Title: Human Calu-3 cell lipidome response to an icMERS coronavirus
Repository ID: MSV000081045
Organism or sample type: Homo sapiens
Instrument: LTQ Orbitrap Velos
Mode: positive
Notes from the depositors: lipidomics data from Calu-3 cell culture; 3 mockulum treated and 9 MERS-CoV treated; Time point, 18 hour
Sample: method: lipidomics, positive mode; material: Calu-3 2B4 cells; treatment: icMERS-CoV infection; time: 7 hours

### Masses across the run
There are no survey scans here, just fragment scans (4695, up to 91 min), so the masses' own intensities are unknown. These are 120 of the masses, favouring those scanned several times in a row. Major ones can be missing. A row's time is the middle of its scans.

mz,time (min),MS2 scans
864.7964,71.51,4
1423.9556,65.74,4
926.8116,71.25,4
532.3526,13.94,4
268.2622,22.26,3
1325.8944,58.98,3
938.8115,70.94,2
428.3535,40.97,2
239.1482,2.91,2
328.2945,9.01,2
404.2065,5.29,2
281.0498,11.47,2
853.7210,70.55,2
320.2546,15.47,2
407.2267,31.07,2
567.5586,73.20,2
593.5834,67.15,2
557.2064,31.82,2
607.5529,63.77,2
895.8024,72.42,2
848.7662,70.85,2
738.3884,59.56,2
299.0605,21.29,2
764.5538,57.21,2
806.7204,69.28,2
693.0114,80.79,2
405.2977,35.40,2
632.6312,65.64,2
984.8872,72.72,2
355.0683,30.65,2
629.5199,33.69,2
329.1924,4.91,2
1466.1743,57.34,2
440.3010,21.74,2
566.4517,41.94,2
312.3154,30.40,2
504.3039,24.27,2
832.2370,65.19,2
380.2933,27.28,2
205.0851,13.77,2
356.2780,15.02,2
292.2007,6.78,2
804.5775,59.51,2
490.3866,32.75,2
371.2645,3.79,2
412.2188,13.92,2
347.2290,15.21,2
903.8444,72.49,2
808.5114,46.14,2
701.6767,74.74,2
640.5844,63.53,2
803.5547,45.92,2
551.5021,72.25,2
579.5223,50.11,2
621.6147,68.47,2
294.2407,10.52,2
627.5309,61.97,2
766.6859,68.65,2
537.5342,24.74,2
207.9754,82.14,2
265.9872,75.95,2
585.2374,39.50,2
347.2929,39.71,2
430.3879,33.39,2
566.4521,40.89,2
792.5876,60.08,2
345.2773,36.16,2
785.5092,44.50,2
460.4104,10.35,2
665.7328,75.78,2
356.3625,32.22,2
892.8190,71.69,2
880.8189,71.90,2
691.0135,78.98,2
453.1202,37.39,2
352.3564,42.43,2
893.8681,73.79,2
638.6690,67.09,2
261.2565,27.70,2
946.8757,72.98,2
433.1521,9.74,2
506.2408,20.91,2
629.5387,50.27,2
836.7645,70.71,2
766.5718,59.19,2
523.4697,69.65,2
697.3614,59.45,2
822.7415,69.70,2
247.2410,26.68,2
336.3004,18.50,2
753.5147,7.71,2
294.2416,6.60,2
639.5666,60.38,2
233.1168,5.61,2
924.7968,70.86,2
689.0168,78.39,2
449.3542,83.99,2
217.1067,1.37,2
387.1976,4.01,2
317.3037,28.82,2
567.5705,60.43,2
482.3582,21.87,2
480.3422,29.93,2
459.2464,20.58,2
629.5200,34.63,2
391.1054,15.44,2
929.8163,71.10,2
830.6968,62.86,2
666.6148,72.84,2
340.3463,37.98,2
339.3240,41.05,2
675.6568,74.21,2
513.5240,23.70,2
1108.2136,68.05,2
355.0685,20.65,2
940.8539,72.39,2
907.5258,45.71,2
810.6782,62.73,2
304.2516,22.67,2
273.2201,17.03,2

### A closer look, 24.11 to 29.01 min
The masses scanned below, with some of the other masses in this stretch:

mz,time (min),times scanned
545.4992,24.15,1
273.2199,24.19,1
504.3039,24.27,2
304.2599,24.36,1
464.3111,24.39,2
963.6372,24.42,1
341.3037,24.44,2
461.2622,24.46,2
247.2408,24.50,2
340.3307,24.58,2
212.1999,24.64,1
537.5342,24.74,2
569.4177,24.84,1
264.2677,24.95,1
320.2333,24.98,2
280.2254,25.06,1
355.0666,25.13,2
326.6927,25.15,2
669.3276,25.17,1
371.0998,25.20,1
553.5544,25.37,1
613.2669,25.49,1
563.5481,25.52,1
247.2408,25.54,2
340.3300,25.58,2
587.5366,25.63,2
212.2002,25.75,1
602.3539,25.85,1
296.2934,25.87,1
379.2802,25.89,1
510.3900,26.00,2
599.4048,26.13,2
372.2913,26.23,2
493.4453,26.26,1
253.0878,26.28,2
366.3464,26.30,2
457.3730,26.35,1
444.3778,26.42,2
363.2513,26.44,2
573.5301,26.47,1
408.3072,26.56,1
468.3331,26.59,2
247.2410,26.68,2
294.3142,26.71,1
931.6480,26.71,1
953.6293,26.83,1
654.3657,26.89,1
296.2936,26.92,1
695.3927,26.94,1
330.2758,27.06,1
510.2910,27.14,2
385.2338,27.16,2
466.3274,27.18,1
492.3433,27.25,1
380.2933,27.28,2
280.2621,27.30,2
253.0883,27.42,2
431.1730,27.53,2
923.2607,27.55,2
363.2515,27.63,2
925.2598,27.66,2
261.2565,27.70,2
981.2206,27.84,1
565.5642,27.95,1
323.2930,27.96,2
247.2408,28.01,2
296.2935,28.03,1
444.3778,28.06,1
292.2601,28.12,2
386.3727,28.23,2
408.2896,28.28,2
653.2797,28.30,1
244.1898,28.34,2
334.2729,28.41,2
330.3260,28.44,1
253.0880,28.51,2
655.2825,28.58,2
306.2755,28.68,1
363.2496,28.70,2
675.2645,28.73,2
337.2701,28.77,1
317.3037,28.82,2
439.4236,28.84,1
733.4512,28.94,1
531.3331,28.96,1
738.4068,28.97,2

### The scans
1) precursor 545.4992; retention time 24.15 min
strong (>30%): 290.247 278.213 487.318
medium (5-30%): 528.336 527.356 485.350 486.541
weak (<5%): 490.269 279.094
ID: Tentative composition C33H66N2NaO2+. This ion alone may not settle the call.

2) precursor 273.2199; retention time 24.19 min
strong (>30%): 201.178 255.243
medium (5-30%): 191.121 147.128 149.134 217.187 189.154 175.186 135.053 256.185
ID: Tentative composition C19H29O+. Possibly formed in the source. Some main peaks are unassigned, so the spectrum may be mixed.

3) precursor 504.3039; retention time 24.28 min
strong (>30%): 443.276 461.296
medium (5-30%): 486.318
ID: Ion formula C23H48NNaO7P+; adduct and structure open. A better scan would help confirm this.

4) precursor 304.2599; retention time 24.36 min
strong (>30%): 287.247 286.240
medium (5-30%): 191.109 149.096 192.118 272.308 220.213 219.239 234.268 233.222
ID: Ion formula C18H35NNaO+; adduct and structure open. This ion alone may not settle the call. Some main peaks are unassigned, so the spectrum may be mixed.

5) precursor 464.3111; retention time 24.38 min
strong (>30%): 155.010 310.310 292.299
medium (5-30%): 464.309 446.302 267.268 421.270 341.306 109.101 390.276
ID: Likely formula C23H46NO6P ([M+H]+, ion C23H47NO6P+). Class: Glycerophospholipids.
Assigned peaks:
  464.309: precursor
  446.302: C23H45NO5P+ (loss of H2O)
  421.270: C21H42O6P+ (loss of C2H5N)
  390.276: C20H41NO4P+ (loss of C3H6O2)
  341.306: C21H41O3+
  310.310: C20H40NO+
  292.299: C20H38N+
  267.268: C18H35O+
  155.010: C3H8O5P+
  109.101: C8H13+

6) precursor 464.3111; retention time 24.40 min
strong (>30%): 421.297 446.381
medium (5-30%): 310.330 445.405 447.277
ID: Likely formula C23H46NO6P ([M+H]+, ion C23H47NO6P+). A better scan would help confirm this.

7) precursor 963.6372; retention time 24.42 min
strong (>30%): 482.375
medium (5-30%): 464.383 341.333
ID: Tentative composition C46H97N2O14P2+. This ion alone may not settle the call.
Assigned peaks:
  482.375: C28H53NO3P+

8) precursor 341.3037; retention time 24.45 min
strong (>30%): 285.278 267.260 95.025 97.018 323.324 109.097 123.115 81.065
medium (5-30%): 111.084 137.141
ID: Tentative composition C21H41O3+.

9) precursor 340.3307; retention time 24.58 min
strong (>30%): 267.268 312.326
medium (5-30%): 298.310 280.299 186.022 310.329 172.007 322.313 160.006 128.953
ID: Formula candidates: C20H42N3O+ 0.47. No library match.

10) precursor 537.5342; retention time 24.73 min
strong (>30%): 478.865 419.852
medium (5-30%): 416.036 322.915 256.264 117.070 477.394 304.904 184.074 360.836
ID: By mass alone: 117.070 C9H9+. No formula scored well. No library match.

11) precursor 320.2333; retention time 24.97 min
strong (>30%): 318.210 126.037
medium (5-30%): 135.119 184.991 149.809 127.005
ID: Tentative composition C18H35KNO+. This ion alone may not settle the call.

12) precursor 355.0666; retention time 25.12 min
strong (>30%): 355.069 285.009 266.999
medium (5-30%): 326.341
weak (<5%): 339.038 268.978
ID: Likely siloxane background ion.

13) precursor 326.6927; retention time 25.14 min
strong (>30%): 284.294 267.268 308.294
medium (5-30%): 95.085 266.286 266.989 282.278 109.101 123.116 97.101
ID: By mass alone: 123.116 C9H15+, 109.101 C8H13+, 97.101 C7H13+, 95.085 C7H11+. No formula scored well. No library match.

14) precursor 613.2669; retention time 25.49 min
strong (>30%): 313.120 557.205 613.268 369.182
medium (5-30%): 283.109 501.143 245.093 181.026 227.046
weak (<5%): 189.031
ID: Losses from the precursor: C4H8 to 557.205. Formula candidates: C30H47O9P2+ 0.19. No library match.

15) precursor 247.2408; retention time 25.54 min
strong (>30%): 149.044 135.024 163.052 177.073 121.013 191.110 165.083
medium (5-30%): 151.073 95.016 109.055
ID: Ion formula C18H31+; adduct and structure open. A better scan would help confirm this. Some main peaks are unassigned, so the spectrum may be mixed.

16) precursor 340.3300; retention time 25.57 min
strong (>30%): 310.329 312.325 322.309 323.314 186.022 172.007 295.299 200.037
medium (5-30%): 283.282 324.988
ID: No formula scored well. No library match.

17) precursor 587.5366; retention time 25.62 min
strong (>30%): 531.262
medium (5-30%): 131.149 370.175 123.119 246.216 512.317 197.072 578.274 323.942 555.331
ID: Tentative composition C39H71O3+. This ion alone may not settle the call.

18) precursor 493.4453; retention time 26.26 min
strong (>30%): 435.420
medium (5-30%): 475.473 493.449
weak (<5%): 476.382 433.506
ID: Formula candidates: C29H57N4O2+ 0.09. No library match.

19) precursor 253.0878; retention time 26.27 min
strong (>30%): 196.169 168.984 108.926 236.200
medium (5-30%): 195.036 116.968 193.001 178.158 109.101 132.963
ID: By mass alone: 109.101 C8H13+. No formula scored well. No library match.

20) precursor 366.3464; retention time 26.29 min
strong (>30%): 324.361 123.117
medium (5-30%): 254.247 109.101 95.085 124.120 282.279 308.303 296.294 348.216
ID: By mass alone: 123.117 C9H15+, 109.101 C8H13+, 95.085 C7H11+. No formula scored well. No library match.

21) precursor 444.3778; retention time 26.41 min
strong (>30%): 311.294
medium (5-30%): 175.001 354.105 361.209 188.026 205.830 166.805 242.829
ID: Formula candidates: C24H50N3O4+ 0.18. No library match.

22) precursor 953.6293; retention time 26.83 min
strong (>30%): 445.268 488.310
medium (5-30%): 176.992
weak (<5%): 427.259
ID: A weak lead: LPE O-18:1, C23H48NO6P, [2M+Na]+. This ion alone may not settle the call.
Assigned peaks:
  488.310: C23H48NNaO6P+
  176.992: C3H7NaO5P+

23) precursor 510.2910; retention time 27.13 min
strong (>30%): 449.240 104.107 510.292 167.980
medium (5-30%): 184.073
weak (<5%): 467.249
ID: By mass alone: 104.107 C5H14NO+. Formula candidates: C27H41N3NaO5+ 0.09. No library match.

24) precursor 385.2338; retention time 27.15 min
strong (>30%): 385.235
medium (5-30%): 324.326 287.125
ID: Ion formula C22H34NaO4+; adduct and structure open.

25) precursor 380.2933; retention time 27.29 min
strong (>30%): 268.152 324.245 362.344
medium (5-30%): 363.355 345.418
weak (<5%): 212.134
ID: Ion formula C26H38NO+; adduct and structure open. A better scan would help confirm this.

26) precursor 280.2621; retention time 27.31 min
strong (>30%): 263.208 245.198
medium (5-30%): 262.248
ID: Ion formula C18H34NO+; adduct and structure open. A better scan would help confirm this. Some main peaks are unassigned, so the spectrum may be mixed.

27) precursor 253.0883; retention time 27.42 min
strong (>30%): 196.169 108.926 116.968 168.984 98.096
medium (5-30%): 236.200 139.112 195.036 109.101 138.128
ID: By mass alone: 139.112 C9H15O+, 109.101 C8H13+. No formula scored well. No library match.

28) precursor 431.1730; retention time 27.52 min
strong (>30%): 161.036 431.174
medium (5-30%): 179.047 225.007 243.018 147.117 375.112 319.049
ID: Tentative composition C20H33O6P2+.
Candidates for C20H32O6P2 [M+H]+, with the chance of each:
  0.18 COP1OCC2(CO1)COP(Oc1ccc(C(C)(C)C)cc1C(C)(C)C)OC2 (in silico)
  0.82 not listed
Assigned peaks:
  431.174: precursor
  375.112: C16H25O6P2+ (loss of C4H8)
  319.049: C12H17O6P2+
  243.018: C6H13O6P2+
  225.007: C6H11O5P2+
  161.036: C6H10O3P+
  147.117: C11H15+

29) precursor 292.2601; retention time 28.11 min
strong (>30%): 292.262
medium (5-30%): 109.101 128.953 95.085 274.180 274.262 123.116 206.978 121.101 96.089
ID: Tentative composition C17H35NNaO+. This ion alone may not settle the call.

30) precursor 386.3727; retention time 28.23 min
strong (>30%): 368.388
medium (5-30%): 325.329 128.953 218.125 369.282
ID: Ion formula C22H48N3O2+; adduct and structure open. A better scan would help confirm this.

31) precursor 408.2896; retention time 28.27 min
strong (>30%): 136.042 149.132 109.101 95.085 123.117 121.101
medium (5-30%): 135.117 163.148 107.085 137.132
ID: Likely formula C24H41NO2S ([M+H]+, ion C24H42NO2S+).
Candidates for C24H41NO2S [M+H]+, with the chance of each:
  0.33 COC(=O)C(N)CSCC=C(C)CCC=C(C)CCC=C(C)CCC=C(C)C
  0.05 COC(=O)C(CS)NCC=C(C)CCC=C(C)CCC=C(C)CCC=C(C)C
  0.03 COC(=O)C(N)CSC(C=C(C)CCC=C(C)C)CC=C(C)CCC=C(C)C
  0.59 not listed
Assigned peaks:
  163.148: C12H19+
  149.132: C11H17+
  137.132: C10H17+
  136.042: C4H10NO2S+
  135.117: C10H15+
  123.117: C9H15+
  121.101: C9H13+
  109.101: C8H13+
  107.085: C8H11+
  95.085: C7H11+

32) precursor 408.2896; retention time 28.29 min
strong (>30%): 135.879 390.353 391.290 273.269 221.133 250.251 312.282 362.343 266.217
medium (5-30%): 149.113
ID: Ion formula C24H42NO2S+; adduct and structure open. A better scan would help confirm this.

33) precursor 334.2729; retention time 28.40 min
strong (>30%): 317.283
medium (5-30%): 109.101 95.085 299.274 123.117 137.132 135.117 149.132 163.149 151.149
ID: Tentative composition C21H36NO2+.

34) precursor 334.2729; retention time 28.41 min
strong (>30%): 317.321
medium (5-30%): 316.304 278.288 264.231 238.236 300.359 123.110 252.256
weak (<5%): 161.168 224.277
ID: Tentative composition C21H36NO2+. Some main peaks are unassigned, so the spectrum may be mixed.

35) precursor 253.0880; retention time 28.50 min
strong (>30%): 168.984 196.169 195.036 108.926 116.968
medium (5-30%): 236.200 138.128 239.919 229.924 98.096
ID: No formula scored well. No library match.

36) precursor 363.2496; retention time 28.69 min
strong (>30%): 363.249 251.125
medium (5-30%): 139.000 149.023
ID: [M+Na]+ of C20H36O4, probably Bis(2-ethylhexyl), CCCCC(CC)COC(=O)C=CC(=O)OCC(CC)CCCC.
Candidates for C20H36O4 [M+Na]+, with the chance of each:
  0.75 Bis(2-ethylhexyl), CCCCC(CC)COC(=O)C=CC(=O)OCC(CC)CCCC
  0.07 2-Butenedioic acid (2Z)-, dioctyl ester, CCCCCCCCOC(=O)C=CC(=O)OCCCCCCCC
  0.03 bis(6-methylheptyl) (Z)-but-2-enedioate, CC(C)CCCCCOC(=O)C=CC(=O)OCCCCCC(C)C
  0.15 not listed
Assigned peaks:
  363.249: precursor
  251.125: C12H20NaO4+
  139.000: C4H4NaO4+

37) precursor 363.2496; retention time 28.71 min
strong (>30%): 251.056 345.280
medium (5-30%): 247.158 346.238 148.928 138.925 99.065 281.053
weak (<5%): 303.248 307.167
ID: Ion formula C20H36NaO4+; adduct and structure open. A better scan would help confirm this. Some main peaks are unassigned, so the spectrum may be mixed.

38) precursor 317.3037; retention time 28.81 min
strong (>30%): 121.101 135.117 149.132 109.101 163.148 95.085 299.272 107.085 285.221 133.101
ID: Tentative composition C19H41O3+. A better scan would help confirm this.

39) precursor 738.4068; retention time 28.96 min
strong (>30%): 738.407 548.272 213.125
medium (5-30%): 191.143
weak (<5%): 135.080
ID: Formula candidates: C35H66NO11P2+ 0.53. Top candidate: [M+H]+ of C35H65NO11P2. Under C35H66NO11P2+: assigned ions: 213.125 C8H22O4P+, 191.143 C13H19O+, 135.080 C9H11O+. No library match.

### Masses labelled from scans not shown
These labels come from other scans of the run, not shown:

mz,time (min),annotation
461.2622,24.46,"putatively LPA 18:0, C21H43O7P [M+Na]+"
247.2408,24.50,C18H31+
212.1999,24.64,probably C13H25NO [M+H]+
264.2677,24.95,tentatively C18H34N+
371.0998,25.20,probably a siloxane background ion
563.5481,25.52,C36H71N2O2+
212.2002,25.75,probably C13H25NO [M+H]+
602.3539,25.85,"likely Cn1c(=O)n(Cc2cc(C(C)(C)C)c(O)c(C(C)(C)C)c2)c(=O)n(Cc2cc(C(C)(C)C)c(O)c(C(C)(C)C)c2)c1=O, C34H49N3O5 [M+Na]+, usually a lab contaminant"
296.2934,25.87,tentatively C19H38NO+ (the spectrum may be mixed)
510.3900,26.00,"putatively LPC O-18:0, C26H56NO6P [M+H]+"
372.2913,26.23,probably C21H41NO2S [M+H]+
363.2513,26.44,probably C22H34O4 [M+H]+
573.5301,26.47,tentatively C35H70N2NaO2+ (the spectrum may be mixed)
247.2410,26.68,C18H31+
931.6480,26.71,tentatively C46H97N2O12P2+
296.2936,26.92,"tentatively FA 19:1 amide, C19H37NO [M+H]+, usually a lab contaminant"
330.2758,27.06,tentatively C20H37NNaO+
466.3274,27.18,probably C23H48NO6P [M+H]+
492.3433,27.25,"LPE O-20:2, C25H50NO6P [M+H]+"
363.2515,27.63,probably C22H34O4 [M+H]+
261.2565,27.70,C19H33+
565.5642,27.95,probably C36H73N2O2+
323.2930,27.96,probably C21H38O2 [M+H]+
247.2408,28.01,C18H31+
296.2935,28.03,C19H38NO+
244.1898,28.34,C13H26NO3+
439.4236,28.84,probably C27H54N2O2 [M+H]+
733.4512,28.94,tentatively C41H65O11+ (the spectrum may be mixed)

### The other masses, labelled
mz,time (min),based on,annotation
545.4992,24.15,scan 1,tentatively C33H66N2NaO2+
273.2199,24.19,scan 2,tentatively C19H29O+ (the spectrum may be mixed)
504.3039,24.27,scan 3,probably C23H48NNaO7P+
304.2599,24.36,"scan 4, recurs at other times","probably C18H35NNaO+ (the spectrum may be mixed) (perhaps background, or a peak's tail)"
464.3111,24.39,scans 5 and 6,probably C23H46NO6P [M+H]+
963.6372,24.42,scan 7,tentatively C46H97N2O14P2+
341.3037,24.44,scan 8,tentatively C21H41O3+
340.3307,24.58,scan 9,unlabelled
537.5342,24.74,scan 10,unlabelled
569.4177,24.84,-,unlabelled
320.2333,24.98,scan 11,tentatively C18H35KNO+
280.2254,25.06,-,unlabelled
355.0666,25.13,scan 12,probably a siloxane background ion
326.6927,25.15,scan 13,unlabelled
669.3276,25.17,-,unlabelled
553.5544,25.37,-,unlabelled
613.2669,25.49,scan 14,unlabelled
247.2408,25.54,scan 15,probably C18H31+ (the spectrum may be mixed)
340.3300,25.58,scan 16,unlabelled
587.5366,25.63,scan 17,tentatively C39H71O3+
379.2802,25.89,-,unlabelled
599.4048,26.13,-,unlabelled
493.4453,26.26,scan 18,unlabelled
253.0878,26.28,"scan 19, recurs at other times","unlabelled (perhaps background, or a peak's tail)"
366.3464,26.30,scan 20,unlabelled
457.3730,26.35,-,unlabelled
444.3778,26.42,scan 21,unlabelled
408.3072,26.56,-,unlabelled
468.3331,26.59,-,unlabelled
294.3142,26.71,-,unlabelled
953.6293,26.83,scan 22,"tentatively LPE O-18:1, C23H48NO6P [2M+Na]+"
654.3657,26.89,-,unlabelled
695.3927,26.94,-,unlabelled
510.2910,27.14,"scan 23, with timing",probably [M+2Na-H]+ of the molecule that gives 466.3274 (C23H48NO6P)
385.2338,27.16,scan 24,probably C22H34NaO4+
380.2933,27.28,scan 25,probably C26H38NO+
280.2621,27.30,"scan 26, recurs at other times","probably C18H34NO+ (the spectrum may be mixed) (perhaps background, or a peak's tail)"
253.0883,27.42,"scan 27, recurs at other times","unlabelled (perhaps background, or a peak's tail)"
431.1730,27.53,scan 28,tentatively C20H33O6P2+
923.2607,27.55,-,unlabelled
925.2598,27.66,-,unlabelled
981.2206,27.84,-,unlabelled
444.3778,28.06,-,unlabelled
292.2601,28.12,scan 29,tentatively C17H35NNaO+
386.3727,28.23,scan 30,probably C22H48N3O2+
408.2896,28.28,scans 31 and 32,probably C24H41NO2S [M+H]+
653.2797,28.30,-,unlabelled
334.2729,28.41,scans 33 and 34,tentatively C21H36NO2+
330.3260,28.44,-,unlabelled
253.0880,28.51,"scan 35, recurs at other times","unlabelled (perhaps background, or a peak's tail)"
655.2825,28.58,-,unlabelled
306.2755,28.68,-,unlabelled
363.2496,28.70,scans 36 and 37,"likely Bis(2-ethylhexyl), C20H36O4 [M+Na]+, usually a lab contaminant"
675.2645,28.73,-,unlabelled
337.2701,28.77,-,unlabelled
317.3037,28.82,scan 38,tentatively C19H41O3+
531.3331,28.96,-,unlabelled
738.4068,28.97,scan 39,unlabelled

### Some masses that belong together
- At 27.18 min, 2 masses probably come from one molecule, C23H48NO6P: 466.3274 [M+H]+ and 510.2910 [M+2Na-H]+.